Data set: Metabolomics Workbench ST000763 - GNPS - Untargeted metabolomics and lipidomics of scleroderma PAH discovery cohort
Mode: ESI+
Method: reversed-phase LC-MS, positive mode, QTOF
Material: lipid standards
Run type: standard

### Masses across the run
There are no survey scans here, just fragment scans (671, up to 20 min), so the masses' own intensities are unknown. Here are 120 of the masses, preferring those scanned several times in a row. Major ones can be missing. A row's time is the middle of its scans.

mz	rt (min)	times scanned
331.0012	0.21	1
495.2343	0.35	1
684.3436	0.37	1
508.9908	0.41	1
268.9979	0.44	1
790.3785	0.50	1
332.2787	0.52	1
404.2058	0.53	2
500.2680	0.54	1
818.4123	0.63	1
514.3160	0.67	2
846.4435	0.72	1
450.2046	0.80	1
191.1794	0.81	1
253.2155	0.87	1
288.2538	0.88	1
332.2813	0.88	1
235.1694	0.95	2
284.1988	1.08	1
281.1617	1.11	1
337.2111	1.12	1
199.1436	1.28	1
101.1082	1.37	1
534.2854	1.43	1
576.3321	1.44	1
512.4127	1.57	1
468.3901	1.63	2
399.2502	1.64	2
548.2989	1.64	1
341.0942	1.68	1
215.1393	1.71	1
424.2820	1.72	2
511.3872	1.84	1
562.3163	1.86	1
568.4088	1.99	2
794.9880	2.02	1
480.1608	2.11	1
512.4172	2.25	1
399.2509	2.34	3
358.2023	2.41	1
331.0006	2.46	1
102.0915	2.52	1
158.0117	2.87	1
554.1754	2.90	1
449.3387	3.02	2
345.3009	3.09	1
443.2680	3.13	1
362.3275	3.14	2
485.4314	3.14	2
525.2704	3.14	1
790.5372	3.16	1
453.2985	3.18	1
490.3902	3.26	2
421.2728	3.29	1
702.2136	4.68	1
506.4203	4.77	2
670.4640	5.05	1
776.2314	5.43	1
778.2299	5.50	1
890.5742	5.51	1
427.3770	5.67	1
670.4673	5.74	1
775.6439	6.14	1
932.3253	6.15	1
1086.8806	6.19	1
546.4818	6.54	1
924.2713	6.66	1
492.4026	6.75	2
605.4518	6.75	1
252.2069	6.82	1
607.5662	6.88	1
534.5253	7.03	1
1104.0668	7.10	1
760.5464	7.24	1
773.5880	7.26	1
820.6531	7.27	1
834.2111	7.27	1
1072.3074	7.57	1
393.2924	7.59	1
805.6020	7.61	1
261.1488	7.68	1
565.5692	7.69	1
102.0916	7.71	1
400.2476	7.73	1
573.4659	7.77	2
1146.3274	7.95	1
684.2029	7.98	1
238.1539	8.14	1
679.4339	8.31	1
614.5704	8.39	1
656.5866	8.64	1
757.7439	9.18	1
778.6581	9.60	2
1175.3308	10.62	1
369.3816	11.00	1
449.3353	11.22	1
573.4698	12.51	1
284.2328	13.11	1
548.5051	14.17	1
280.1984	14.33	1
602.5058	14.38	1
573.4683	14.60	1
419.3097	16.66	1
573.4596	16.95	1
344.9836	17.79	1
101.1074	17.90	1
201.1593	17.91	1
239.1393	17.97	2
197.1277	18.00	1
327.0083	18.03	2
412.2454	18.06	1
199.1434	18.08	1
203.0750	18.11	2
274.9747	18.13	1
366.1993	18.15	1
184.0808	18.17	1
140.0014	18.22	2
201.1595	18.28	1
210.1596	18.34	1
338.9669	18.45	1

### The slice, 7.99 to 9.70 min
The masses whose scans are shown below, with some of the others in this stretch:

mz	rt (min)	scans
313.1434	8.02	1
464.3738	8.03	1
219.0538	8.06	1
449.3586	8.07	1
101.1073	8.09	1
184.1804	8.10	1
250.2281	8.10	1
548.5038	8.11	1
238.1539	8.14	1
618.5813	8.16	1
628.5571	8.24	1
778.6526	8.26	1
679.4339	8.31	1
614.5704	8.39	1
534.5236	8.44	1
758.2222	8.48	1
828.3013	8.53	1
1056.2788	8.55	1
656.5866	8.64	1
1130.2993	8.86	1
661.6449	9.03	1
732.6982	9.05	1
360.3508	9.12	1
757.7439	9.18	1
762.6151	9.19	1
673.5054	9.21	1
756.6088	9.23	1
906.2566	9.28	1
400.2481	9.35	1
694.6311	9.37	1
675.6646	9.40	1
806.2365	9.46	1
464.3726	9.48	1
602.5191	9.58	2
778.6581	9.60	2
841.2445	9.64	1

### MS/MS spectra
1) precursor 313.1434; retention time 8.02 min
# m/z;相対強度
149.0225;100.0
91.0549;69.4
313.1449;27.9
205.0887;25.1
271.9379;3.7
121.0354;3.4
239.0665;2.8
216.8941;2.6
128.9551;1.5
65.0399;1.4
[M+H]+ of C19H20O4; probably Benzyl butyl phthalate, CCCCOC(=O)c1ccccc1C(=O)OCc1ccccc1 or a near isomer. (p = 0.81). Class: Benzene and substituted derivatives.
Possible structures for C19H20O4 [M+H]+ (probability): 45% Benzyl butyl phthalate, CCCCOC(=O)c1ccccc1C(=O)OCc1ccccc1; 55% something else
Peak formulas, by exact mass: m/z 91.0549 C7H7+; m/z 149.0225 C8H5O3+ (C11H16O lost); m/z 313.1449 C19H21O4+ precursor

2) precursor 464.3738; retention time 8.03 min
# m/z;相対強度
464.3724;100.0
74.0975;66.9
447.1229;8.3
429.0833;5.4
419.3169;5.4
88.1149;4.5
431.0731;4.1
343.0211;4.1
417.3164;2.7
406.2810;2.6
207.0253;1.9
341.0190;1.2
Best ion formula, uncertain: C28H50NO4+. (p = 0.76).
Peak formulas, by exact mass: m/z 74.0975 C4H12N+; m/z 419.3169 C26H43O4+ (C2H7N lost); m/z 464.3724 C28H50NO4+ precursor

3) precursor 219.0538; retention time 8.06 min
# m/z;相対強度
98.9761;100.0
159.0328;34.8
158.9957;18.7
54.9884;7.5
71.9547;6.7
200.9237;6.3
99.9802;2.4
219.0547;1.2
Reads as metal adduct ion. (p = 0.60)

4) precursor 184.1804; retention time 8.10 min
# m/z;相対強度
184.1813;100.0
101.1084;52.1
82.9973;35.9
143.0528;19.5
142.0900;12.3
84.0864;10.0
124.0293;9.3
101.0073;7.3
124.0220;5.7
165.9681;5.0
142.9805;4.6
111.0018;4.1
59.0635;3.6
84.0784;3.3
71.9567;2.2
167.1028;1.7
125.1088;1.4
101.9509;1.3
Best ion formula, uncertain: C10H22N3+. Another ion of the same compound would help confirm this.

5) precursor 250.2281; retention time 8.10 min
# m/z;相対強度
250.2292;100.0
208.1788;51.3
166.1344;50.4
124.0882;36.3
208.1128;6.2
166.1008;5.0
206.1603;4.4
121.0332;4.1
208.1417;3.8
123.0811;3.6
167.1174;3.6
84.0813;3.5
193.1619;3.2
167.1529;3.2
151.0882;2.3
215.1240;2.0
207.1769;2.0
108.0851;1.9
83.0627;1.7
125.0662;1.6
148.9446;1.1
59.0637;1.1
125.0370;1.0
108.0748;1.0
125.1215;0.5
Best ion formula, uncertain: C15H28N3+. A better scan would help confirm this. (p = 0.72).
Peak formulas, by exact mass: m/z 84.0813 C5H10N+ (C10H18N2 lost); m/z 124.0882 C6H10N3+ (C9H18 lost); m/z 166.1344 C9H16N3+ (C6H12 lost); m/z 167.1529 C10H19N2+ (C5H9N lost); m/z 208.1788 C12H22N3+ (C3H6 lost); m/z 250.2292 C15H28N3+ precursor

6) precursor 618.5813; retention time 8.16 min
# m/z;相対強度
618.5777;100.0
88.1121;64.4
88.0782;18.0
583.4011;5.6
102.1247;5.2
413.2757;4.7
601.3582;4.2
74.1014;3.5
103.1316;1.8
Likely the lipid Cer 38:0;O2 (C38H77NO3, [M+Na]+). Another ion of the same compound would help confirm this. (p = 0.71).
Peak formulas, by exact mass: m/z 88.1121 C5H14N+; m/z 618.5777 C38H77NNaO3+ precursor

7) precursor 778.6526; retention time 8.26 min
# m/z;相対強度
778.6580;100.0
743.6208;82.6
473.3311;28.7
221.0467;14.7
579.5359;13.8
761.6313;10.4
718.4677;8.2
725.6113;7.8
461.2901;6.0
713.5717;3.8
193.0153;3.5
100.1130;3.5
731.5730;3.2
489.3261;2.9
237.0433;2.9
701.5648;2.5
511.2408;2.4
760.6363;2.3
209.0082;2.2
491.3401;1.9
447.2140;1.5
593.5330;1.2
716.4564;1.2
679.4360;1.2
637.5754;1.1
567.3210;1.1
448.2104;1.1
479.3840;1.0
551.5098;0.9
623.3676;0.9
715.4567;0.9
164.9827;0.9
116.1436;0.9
Losses from the precursor: NH3 to 761.6313, H2O + NH3 to 743.6208.

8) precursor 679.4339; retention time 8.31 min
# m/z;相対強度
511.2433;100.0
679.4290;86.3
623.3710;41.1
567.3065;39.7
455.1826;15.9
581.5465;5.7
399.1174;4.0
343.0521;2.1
Losses from the precursor: C4H8 to 623.3710. Formula candidates: C38H64O8P+ 0.13.

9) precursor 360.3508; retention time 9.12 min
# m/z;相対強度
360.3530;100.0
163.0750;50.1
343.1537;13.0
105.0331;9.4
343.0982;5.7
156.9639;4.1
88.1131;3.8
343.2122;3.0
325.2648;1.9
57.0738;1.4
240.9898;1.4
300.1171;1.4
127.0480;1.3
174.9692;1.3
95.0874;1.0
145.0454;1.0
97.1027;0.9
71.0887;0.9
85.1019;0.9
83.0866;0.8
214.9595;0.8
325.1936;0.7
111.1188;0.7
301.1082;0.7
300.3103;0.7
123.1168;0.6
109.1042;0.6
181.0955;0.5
Low-mass fragments fit 88.1131 C5H14N+. Formula candidates: C21H46NO3+ 0.17.

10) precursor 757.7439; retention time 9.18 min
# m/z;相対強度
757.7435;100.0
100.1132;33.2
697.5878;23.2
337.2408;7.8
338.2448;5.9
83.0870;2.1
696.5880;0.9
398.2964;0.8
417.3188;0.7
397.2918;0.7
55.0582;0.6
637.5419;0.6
Low-mass fragments fit 100.1132 C6H14N+, 83.0870 C6H11+.

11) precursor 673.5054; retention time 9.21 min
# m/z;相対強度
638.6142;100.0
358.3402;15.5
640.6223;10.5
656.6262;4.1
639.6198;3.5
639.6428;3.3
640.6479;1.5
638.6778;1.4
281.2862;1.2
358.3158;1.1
Reads as inorganic or metal-containing ion. A better scan would help confirm this. (p = 0.74)

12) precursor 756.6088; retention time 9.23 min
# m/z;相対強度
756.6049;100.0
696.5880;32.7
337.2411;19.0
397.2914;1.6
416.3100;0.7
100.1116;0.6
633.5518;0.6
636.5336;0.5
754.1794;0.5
Losses from the precursor: C2H4O2 to 696.5880. Formula candidates: C47H82NO6+ 0.09.

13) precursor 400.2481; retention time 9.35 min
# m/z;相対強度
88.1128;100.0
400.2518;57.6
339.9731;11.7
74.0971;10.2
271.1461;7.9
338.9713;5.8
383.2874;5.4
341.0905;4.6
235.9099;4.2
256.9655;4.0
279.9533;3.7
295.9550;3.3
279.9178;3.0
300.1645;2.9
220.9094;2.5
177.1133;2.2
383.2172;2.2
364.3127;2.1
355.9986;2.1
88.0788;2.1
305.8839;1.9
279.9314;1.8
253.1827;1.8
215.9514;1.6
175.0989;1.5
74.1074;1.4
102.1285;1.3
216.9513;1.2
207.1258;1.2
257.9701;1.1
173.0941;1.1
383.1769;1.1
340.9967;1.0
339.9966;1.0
Low-mass fragments fit 88.1128 C5H14N+, 74.0971 C4H12N+. Formula candidates: C24H34NO4+ 0.15.

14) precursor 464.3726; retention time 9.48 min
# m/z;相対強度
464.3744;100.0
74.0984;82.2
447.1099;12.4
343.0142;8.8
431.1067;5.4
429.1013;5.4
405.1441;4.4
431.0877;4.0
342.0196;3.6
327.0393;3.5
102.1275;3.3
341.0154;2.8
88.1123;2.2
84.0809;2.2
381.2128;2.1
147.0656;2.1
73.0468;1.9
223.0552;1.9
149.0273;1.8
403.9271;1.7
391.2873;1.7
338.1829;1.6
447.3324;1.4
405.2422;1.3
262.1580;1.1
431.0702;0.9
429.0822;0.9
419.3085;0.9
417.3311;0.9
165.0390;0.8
Best ion formula, uncertain: C28H50NO4+. A better scan would help confirm this.

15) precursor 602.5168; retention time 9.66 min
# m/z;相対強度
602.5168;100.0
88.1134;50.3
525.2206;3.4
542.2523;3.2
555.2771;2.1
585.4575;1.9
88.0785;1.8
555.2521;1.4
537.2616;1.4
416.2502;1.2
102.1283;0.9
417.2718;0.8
Low-mass fragments fit 88.1134 C5H14N+. Formula candidates: C38H68NO4+ 0.17.

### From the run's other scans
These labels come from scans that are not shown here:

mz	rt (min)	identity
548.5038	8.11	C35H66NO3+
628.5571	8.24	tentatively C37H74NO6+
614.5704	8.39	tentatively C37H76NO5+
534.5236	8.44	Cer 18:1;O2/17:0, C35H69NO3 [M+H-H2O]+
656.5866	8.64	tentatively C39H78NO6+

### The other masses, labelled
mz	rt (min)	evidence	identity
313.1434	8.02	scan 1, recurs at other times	likely Benzyl butyl phthalate or an isomer, C19H20O4 [M+H]+, usually a lab contaminant (perhaps background, or a peak's tail)
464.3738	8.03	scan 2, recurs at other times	tentatively C28H50NO4+ (perhaps background, or a peak's tail)
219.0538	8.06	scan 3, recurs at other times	probably a metal adduct ion (perhaps background, or a peak's tail)
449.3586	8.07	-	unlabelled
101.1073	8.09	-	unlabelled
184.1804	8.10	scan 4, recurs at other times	tentatively C10H22N3+ (perhaps background, or a peak's tail)
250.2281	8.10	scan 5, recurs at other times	tentatively C15H28N3+ (perhaps background, or a peak's tail)
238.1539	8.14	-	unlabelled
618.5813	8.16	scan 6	likely Cer 38:0;O2, C38H77NO3 [M+Na]+
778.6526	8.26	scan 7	unlabelled
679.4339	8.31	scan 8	unlabelled
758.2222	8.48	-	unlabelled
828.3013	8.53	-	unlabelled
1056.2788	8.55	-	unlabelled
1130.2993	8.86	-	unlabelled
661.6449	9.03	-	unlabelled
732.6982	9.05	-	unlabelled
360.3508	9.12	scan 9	unlabelled
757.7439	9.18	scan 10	unlabelled
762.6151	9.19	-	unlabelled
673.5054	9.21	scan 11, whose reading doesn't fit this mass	unlabelled
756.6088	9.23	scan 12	unlabelled
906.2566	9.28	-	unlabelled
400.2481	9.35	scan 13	unlabelled
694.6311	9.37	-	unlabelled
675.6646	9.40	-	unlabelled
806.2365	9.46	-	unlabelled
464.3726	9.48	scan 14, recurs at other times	tentatively C28H50NO4+ (perhaps background, or a peak's tail)
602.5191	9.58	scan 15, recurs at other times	unlabelled (perhaps background, or a peak's tail)
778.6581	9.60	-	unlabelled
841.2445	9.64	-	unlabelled